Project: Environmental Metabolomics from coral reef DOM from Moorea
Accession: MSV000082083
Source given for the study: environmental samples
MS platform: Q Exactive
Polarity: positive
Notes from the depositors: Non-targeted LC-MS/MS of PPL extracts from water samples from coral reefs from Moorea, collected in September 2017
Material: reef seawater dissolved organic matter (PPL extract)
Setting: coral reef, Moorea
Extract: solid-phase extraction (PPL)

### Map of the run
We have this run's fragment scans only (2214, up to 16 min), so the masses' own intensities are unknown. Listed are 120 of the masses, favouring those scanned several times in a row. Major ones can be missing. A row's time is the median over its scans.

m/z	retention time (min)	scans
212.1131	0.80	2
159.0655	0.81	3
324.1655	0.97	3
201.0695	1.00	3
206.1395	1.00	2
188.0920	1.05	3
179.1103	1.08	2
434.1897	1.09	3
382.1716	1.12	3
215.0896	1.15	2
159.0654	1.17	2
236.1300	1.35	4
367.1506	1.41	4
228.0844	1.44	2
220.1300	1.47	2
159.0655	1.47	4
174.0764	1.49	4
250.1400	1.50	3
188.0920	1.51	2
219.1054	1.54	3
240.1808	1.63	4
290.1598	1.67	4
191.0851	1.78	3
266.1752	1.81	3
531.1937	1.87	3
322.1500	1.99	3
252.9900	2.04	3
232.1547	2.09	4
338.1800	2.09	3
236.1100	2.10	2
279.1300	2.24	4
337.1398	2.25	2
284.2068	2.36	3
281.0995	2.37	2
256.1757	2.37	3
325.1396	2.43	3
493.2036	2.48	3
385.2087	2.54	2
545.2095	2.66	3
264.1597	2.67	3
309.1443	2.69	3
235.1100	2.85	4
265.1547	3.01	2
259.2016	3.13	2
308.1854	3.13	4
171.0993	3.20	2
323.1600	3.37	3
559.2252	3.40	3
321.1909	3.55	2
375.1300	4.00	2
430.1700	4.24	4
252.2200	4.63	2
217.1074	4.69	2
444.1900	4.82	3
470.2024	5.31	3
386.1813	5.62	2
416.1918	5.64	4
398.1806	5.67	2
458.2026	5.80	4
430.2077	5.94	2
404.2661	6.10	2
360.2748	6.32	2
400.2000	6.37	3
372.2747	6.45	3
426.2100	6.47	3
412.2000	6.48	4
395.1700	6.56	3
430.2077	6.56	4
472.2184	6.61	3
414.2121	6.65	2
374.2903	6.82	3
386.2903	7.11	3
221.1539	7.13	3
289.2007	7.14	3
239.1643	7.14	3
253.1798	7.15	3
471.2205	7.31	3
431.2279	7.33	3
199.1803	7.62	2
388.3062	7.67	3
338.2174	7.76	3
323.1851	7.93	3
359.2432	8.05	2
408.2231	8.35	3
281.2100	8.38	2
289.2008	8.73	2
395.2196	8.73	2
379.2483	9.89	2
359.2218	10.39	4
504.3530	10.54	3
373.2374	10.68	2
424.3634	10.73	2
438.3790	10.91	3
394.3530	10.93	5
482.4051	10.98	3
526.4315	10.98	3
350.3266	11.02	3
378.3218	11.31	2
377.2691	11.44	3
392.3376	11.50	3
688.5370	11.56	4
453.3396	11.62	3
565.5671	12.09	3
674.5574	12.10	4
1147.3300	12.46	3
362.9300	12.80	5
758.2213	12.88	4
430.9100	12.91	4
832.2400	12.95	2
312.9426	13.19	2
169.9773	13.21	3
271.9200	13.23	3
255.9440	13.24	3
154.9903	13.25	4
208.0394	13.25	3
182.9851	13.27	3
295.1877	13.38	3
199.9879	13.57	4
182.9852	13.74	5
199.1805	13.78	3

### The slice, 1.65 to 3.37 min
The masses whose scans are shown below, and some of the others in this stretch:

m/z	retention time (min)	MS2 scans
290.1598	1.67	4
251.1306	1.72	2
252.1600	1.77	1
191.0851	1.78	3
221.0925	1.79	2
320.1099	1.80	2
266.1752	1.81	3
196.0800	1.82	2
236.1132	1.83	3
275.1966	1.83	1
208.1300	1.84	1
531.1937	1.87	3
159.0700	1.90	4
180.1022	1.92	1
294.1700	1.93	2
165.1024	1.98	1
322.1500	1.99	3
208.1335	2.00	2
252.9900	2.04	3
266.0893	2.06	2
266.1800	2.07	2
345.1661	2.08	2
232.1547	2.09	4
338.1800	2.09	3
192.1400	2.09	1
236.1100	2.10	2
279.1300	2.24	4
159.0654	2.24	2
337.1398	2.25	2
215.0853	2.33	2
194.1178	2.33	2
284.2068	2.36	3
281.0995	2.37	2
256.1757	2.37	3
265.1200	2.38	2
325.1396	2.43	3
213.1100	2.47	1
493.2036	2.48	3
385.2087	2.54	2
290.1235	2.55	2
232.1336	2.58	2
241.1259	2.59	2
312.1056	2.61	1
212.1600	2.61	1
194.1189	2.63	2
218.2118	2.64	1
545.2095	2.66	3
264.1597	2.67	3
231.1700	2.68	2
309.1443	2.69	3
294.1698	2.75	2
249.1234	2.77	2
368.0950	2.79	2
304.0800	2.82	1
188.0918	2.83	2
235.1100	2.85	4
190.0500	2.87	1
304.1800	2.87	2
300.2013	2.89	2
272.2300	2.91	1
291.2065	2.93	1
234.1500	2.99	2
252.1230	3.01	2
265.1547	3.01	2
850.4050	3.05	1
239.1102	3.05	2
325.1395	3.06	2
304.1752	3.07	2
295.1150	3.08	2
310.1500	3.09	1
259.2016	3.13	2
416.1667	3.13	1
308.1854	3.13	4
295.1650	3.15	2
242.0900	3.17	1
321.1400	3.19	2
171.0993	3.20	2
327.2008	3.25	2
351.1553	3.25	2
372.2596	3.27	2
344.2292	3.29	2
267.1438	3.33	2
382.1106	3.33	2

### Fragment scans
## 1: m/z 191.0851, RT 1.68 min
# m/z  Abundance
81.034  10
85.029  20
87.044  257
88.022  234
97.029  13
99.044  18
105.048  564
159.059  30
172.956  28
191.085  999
C7H15N2O2S+; most likely C7H14N2O2S as [M+H]+. No structure assigned.
Fragment ions: m/z 191.085 C7H15N2O2S+ precursor; m/z 159.059 C6H11N2OS+; m/z 105.048 C3H9N2S+; m/z 88.022 C3H6NS+; m/z 87.044 C4H7O2+

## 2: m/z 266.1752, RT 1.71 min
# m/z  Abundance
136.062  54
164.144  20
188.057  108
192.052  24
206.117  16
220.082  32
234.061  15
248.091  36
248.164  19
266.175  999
Tentative composition C15H24NO3+. This scan alone may not settle the call.

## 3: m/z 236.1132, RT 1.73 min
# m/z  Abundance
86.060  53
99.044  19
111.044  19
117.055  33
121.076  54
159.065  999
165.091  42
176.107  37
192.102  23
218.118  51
[M+NH4]+ of C9H14O6, probably triacetin, CC(=O)OCC(COC(C)=O)OC(C)=O.
Fragment ions: m/z 159.065 C7H11O4+
Chance of each structure for C9H14O6 [M+NH4]+: triacetin, CC(=O)OCC(COC(C)=O)OC(C)=O (0.80); 1,1-diacetyloxypropan-2-yl acetate, CC(=O)OC(C)C(OC(C)=O)OC(C)=O (0.04); something else (0.16)

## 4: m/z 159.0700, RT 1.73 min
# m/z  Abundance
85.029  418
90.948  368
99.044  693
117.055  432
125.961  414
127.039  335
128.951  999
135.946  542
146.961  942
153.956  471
Reads as inorganic or metal-containing ion. This scan alone may not settle the call.

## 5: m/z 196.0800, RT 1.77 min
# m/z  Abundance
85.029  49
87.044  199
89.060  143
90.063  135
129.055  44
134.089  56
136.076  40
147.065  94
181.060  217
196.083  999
C7H10N5O2+; most likely C7H9N5O2 as [M+H]+. No structure assigned.

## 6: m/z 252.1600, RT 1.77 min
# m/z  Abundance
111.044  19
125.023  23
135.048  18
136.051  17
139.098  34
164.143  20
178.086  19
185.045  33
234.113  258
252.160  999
Fragments with one fitting formula: 164.143 C11H18N+, 125.023 C6H5O3+, 111.044 C6H7O2+.

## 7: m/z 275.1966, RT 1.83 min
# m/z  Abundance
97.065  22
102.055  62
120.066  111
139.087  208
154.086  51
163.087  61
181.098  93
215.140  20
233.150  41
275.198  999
Tentative composition C13H27N2O4+. The call may need more than this one scan.
Fragment ions: m/z 275.198 C13H27N2O4+ precursor; m/z 233.150 C10H21N2O4+; m/z 215.140 C10H19N2O3+; m/z 139.087 C7H11N2O+; m/z 120.066 C4H10NO3+; m/z 102.055 C4H8NO2+; m/z 97.065 C6H9O+

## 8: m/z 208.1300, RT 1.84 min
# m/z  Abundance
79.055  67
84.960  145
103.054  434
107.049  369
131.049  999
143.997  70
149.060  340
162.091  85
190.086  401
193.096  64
No annotation.

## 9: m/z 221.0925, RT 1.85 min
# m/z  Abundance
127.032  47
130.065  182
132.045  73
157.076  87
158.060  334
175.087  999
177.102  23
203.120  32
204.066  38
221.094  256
Tentatively Oxindolylalanine, NC(CC1C(=O)Nc2ccccc21)C(=O)O (C11H12N2O3, [M+H]+).
Fragment ions: m/z 221.094 C11H13N2O3+ precursor; m/z 175.087 C10H11N2O+; m/z 158.060 C10H8NO+; m/z 157.076 C10H9N2+; m/z 132.045 C8H6NO+; m/z 130.065 C9H8N+
Chance of each structure for C11H12N2O3 [M+H]+: Oxindolylalanine, NC(CC1C(=O)Nc2ccccc21)C(=O)O (0.64); O=C(O)C1CC2c3ccccc3NOC2N1 (0.04); 2-(3-amino-2-oxo-3,4-dihydro-1H-quinolin-4-yl)acetic acid, NC1C(=O)Nc2ccccc2C1CC(=O)O (0.04); O=C(O)C1CC2(O)c3ccccc3NC2N1 (0.03); something else (0.25)

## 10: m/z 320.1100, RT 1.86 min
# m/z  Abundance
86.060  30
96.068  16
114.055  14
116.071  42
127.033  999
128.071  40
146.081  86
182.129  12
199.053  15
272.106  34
Ranked ion formulas (unconfirmed): C12H22N3O3S2+, score 0.78. The first would be C12H21N3O3S2 as [M+H]+. Under C12H22N3O3S2+: fragment formulas: 146.081 C6H12NO3+, 127.033 C5H7N2S+, 116.071 C5H10NO2+.

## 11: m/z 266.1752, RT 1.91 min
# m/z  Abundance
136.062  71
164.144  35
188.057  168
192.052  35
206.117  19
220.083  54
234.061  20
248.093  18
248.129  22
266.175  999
Tentative composition C15H24NO3+. This scan alone may not settle the call.

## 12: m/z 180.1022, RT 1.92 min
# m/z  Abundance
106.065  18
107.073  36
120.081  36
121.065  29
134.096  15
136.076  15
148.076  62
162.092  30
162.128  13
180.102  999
C10H14NO2+; most likely C10H13NO2 as [M+H]+. No structure assigned.
Fragment ions: m/z 180.102 C10H14NO2+ precursor; m/z 162.092 C10H12NO+; m/z 148.076 C9H10NO+; m/z 136.076 C8H10NO+; m/z 134.096 C9H12N+; m/z 121.065 C8H9O+; m/z 120.081 C8H10N+; m/z 107.073 C7H9N+•; m/z 106.065 C7H8N+

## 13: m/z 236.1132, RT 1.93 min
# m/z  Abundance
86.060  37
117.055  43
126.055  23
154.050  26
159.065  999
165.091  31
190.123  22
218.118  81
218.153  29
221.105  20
[M+NH4]+ of C9H14O6, probably triacetin, CC(=O)OCC(COC(C)=O)OC(C)=O.
Fragment ions: m/z 159.065 C7H11O4+; m/z 117.055 C5H9O3+
Chance of each structure for C9H14O6 [M+NH4]+: triacetin, CC(=O)OCC(COC(C)=O)OC(C)=O (0.80); 1,1-diacetyloxypropan-2-yl acetate, CC(=O)OC(C)C(OC(C)=O)OC(C)=O (0.04); something else (0.16)

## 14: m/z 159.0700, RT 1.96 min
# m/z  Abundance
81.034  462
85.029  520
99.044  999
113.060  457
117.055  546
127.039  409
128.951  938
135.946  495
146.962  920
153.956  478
Reads as inorganic or metal-containing ion. This scan alone may not settle the call.

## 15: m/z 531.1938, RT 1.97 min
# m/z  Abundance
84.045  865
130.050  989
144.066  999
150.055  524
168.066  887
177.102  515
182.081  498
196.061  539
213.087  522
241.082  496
C21H31N4O12+; most likely C21H30N4O12 as [M+H]+. No structure assigned.
Fragment ions: m/z 241.082 C10H13N2O5+; m/z 213.087 C9H13N2O4+; m/z 196.061 C9H10NO4+; m/z 182.081 C9H12NO3+; m/z 177.102 C10H13N2O+; m/z 168.066 C8H10NO3+; m/z 150.055 C8H8NO2+; m/z 144.066 C6H10NO3+; m/z 130.050 C5H8NO3+; m/z 84.045 C4H6NO+

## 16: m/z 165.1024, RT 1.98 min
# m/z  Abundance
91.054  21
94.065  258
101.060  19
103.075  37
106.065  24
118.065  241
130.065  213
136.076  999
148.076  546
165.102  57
[M+H]+ of C9H12N2O, probably Kynuramine, NCCC(=O)c1ccccc1N.
Fragment ions: m/z 165.102 C9H13N2O+ precursor; m/z 148.076 C9H10NO+; m/z 136.076 C8H10NO+; m/z 130.065 C9H8N+; m/z 118.065 C8H8N+; m/z 94.065 C6H8N+ (piece *c1ccccc1N)
Chance of each structure for C9H12N2O [M+H]+: Kynuramine, NCCC(=O)c1ccccc1N (0.80); something else (0.20)

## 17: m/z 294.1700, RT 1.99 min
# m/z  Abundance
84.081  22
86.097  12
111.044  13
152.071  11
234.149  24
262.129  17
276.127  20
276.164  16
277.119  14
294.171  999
Tentative composition C16H24NO4+.
Fragment ions: m/z 294.171 C16H24NO4+ precursor; m/z 234.149 C14H20NO2+; m/z 152.071 C8H10NO2+; m/z 111.044 C6H7O2+; m/z 86.097 C5H12N+; m/z 84.081 C5H10N+

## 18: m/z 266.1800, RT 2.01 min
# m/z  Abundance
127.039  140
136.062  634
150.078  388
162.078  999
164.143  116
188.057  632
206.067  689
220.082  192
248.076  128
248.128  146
Unassigned.

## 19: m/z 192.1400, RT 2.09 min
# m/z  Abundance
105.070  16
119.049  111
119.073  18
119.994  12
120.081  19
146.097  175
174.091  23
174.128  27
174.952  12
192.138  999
C12H18NO+; most likely C12H17NO as [M+H]+. No structure assigned.
Fragment ions: m/z 192.138 C12H18NO+ precursor; m/z 174.128 C12H16N+; m/z 146.097 C10H12N+; m/z 120.081 C8H10N+; m/z 119.073 C8H9N+•; m/z 119.049 C8H7O+; m/z 105.070 C8H9+
Chance of each structure for C12H17NO [M+H]+: DEET, CCN(CC)C(=O)c1cccc(C)c1 (0.23); something else (0.77)

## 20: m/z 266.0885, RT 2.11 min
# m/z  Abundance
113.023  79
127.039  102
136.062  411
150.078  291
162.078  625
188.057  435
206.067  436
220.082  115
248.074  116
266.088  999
C10H12N5O4+; most likely C10H11N5O4 as [M+H]+. No structure assigned. Likely class: Carboxylic acids and derivatives.
Fragment ions: m/z 266.088 C10H12N5O4+ precursor; m/z 220.082 C9H10N5O2+; m/z 206.067 C8H8N5O2+; m/z 188.057 C8H6N5O+; m/z 162.078 C7H8N5+; m/z 150.078 C6H8N5+; m/z 136.062 C5H6N5+; m/z 127.039 C6H7O3+; m/z 113.023 C5H5O3+

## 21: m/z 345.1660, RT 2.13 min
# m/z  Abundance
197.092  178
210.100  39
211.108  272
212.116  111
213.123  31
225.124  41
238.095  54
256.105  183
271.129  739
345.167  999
C15H25N2O7+; most likely C15H24N2O7 as [M+H]+. No structure assigned.
Fragment ions: m/z 345.167 C15H25N2O7+ precursor; m/z 271.129 C12H19N2O5+; m/z 256.105 C11H16N2O5+•; m/z 225.124 C11H17N2O3+; m/z 213.123 C10H17N2O3+; m/z 212.116 C10H16N2O3+•; m/z 211.108 C10H15N2O3+; m/z 197.092 C9H13N2O3+

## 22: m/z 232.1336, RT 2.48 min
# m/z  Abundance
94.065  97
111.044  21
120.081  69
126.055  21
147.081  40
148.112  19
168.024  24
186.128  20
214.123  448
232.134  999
Ion formula C14H18NO2+; adduct and structure open.
Fragment ions: m/z 232.134 C14H18NO2+ precursor; m/z 214.123 C14H16NO+; m/z 186.128 C13H16N+; m/z 148.112 C10H14N+; m/z 147.081 C10H11O+; m/z 126.055 C6H8NO2+; m/z 120.081 C8H10N+; m/z 111.044 C6H7O2+; m/z 94.065 C6H8N+

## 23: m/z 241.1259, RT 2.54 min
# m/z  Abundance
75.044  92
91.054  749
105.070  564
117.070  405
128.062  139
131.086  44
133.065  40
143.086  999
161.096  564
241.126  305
Precursor ion composition C13H21O2S+; no structure assigned.
Fragment ions: m/z 241.126 C13H21O2S+ precursor; m/z 161.096 C11H13O+; m/z 143.086 C11H11+; m/z 131.086 C10H11+; m/z 128.062 C10H8+•; m/z 117.070 C9H9+; m/z 105.070 C8H9+; m/z 91.054 C7H7+; m/z 75.044 C3H7O2+

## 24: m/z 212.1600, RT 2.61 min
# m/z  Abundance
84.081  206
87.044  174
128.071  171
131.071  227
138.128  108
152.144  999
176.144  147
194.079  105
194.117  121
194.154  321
Unknown.

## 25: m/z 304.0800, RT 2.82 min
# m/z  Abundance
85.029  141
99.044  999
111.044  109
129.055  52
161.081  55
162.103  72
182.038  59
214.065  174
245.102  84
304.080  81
Fragments with one fitting formula: 161.081 C7H13O4+, 129.055 C6H9O3+, 111.044 C6H7O2+, 99.044 C5H7O2+, 85.029 C4H5O2+.

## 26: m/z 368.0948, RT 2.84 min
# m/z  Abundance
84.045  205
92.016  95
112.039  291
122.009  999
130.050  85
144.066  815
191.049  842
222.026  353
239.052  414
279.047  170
C12H22N3O6S2+; most likely C12H21N3O6S2 as [M+H]+. No structure assigned.
Fragment ions: m/z 279.047 C9H15N2O4S2+; m/z 239.052 C7H15N2O3S2+; m/z 222.026 C7H12NO3S2+; m/z 191.049 C6H11N2O3S+; m/z 144.066 C6H10NO3+; m/z 130.050 C5H8NO3+; m/z 112.039 C5H6NO2+; m/z 92.016 C2H6NOS+; m/z 84.045 C4H6NO+

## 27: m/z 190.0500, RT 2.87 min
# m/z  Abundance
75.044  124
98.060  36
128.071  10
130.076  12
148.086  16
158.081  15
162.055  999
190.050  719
C10H8NO3+; most likely C10H7NO3 as [M+H]+. No structure assigned.
Fragment ions: m/z 190.050 C10H8NO3+ precursor; m/z 162.055 C9H8NO2+
Chance of each structure for C10H7NO3 [M+H]+: Kynurenic acid, O=C(O)c1cc(=O)c2ccccc2[nH]1 (0.47); (8-hydroxyquinolin-2-yl) formate, O=COc1ccc2cccc(O)c2n1 (0.08); 8-hydroxy-2-quinolinecarboxylic acid, O=C(O)c1ccc2cccc(O)c2n1 (0.03); something else (0.42)

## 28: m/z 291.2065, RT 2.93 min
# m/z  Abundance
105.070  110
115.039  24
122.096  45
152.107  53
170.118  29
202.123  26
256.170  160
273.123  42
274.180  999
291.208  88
The ion is best explained as C17H27N2O2+.
Fragment ions: m/z 291.208 C17H27N2O2+ precursor; m/z 274.180 C17H24NO2+; m/z 256.170 C17H22NO+; m/z 152.107 C9H14NO+; m/z 122.096 C8H12N+; m/z 105.070 C8H9+

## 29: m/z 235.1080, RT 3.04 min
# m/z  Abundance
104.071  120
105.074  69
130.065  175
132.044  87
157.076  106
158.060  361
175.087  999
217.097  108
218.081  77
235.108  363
C12H15N2O3+; most likely C12H14N2O3 as [M+H]+. No structure assigned.
Fragment ions: m/z 235.108 C12H15N2O3+ precursor; m/z 218.081 C12H12NO3+; m/z 217.097 C12H13N2O2+; m/z 175.087 C10H11N2O+; m/z 158.060 C10H8NO+; m/z 157.076 C10H9N2+; m/z 132.044 C8H6NO+; m/z 130.065 C9H8N+; m/z 104.071 C4H10NO2+
Chance of each structure for C12H14N2O3 [M+H]+: COC(=O)C(N)CC1C(=O)Nc2ccccc21 (in silico) (0.15); COC(=O)CC1c2ccccc2NC(=O)C1N (0.05); COC(=O)C1CC2c3ccccc3NOC2N1 (0.05); COC(=O)C1CC2(O)c3ccccc3NC2N1 (0.05); something else (0.70)

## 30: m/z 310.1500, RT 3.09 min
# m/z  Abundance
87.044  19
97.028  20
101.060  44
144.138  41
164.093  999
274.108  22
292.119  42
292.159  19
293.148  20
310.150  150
Ion formula C13H20N5O4+; adduct and structure open.
Fragment ions: m/z 310.150 C13H20N5O4+ precursor; m/z 164.093 C7H10N5+; m/z 101.060 C5H9O2+

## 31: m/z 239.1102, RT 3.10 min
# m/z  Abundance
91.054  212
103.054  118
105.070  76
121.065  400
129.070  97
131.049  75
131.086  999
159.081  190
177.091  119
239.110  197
Ion formula C13H19O2S+; adduct and structure open.
Fragment ions: m/z 239.110 C13H19O2S+ precursor; m/z 177.091 C11H13O2+; m/z 159.081 C11H11O+; m/z 131.086 C10H11+; m/z 131.049 C9H7O+; m/z 129.070 C10H9+; m/z 121.065 C8H9O+; m/z 105.070 C8H9+; m/z 103.054 C8H7+; m/z 91.054 C7H7+

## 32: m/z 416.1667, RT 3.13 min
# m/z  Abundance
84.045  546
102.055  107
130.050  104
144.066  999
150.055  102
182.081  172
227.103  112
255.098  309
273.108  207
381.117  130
Ion C17H26N3O9+; neutral C17H25N3O9, RDBE 7; structure open.
Fragment ions: m/z 273.108 C11H17N2O6+; m/z 255.098 C11H15N2O5+; m/z 227.103 C10H15N2O4+; m/z 182.081 C9H12NO3+; m/z 150.055 C8H8NO2+; m/z 144.066 C6H10NO3+; m/z 130.050 C5H8NO3+; m/z 102.055 C4H8NO2+; m/z 84.045 C4H6NO+

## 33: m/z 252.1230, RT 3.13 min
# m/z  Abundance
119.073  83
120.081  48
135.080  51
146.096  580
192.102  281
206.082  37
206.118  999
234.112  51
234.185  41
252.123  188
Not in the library, but it fragments like a known compound (CC(NC(Cc1ccccc1)C(=O)O)C(=O)O) offset by +14.0157 = +CH2. Likely C13H17NO4, observed as [M+H]+. Most simply one more CH2 (methylated form or homolog), position undetermined. Treat the relationship as a lead only.
Fragment ions: m/z 252.123 C13H18NO4+ precursor; m/z 206.118 C12H16NO2+; m/z 206.082 C11H12NO3+; m/z 192.102 C11H14NO2+; m/z 146.096 C10H12N+; m/z 120.081 C8H10N+

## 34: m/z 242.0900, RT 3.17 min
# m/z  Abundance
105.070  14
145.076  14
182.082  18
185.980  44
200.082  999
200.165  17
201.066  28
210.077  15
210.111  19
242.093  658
Ranked ion formulas (unconfirmed): C11H13N3NaO2+, score 0.09.

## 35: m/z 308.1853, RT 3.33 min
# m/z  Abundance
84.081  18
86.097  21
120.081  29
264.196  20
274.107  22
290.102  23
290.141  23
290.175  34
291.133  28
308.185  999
Tentative composition C17H26NO4+.
Fragment ions: m/z 308.185 C17H26NO4+ precursor; m/z 290.175 C17H24NO3+; m/z 264.196 C16H26NO2+; m/z 120.081 C8H10N+; m/z 86.097 C5H12N+; m/z 84.081 C5H10N+

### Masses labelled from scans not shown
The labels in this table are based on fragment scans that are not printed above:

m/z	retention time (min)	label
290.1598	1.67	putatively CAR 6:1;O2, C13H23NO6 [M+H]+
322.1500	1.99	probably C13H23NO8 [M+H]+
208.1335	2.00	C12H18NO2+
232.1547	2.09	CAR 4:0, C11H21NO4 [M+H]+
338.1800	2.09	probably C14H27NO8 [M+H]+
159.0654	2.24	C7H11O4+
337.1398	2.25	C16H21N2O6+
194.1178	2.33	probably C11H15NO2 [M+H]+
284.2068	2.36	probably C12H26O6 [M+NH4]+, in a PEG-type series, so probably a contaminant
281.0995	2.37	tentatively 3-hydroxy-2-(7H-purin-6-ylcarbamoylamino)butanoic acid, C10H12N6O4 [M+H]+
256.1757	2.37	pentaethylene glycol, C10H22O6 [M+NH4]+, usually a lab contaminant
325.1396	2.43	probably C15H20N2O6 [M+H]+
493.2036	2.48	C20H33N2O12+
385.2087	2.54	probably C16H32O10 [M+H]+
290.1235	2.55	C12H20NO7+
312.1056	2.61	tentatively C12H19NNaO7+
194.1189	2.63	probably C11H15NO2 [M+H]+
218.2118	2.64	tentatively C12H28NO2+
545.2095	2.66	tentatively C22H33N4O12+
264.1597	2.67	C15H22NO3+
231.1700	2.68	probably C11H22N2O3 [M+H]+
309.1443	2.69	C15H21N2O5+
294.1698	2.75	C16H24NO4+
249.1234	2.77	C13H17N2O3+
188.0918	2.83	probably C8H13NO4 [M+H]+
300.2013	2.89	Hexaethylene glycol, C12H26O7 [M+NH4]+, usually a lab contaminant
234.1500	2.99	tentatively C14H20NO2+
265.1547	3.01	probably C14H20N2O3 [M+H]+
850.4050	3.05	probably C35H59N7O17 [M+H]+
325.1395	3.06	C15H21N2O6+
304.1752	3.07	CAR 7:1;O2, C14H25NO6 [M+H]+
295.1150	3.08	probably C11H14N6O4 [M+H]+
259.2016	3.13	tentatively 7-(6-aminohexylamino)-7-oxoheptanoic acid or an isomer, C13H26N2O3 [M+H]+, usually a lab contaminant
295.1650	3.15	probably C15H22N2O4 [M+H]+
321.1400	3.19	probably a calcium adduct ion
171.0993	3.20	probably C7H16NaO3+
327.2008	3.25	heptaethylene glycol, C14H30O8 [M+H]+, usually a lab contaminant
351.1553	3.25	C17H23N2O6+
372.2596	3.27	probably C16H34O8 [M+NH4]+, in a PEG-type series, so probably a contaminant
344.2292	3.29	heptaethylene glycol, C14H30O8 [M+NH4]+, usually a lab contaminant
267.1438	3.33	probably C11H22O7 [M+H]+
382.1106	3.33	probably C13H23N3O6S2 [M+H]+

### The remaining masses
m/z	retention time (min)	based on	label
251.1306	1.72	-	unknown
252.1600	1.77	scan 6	unknown
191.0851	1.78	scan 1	probably C7H14N2O2S [M+H]+
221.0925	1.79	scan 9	tentatively Oxindolylalanine, C11H12N2O3 [M+H]+
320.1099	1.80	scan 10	unknown
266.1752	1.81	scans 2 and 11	tentatively C15H24NO3+
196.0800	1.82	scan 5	probably C7H9N5O2 [M+H]+
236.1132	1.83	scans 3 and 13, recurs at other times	likely triacetin, C9H14O6 [M+NH4]+ (perhaps background, or a peak's tail)
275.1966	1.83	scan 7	tentatively C13H27N2O4+
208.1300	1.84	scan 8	unknown
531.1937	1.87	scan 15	probably C21H30N4O12 [M+H]+
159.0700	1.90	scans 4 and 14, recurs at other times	probably an inorganic or metal-containing ion (perhaps background, or a peak's tail)
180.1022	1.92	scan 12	probably C10H13NO2 [M+H]+
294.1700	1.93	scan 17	tentatively C16H24NO4+
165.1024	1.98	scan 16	likely Kynuramine, C9H12N2O [M+H]+
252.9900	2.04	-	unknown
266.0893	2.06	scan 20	probably C10H11N5O4 [M+H]+
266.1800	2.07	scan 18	unknown
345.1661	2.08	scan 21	probably C15H24N2O7 [M+H]+
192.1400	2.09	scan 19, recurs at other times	probably C12H17NO [M+H]+ (perhaps background, or a peak's tail)
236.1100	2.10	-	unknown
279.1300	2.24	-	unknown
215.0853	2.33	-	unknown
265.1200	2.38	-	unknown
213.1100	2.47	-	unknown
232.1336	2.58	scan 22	C14H18NO2+
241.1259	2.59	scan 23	C13H21O2S+
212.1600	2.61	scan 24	unknown
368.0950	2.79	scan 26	probably C12H21N3O6S2 [M+H]+
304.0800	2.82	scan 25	unknown
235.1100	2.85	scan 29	probably C12H14N2O3 [M+H]+
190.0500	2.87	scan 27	probably C10H7NO3 [M+H]+
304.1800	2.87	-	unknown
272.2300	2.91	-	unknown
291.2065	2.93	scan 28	C17H27N2O2+
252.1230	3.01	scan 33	probably C13H17NO4 [M+H]+
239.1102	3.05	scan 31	C13H19O2S+
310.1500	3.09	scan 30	C13H20N5O4+
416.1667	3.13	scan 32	C17H26N3O9+
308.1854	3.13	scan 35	tentatively C17H26NO4+
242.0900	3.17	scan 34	unknown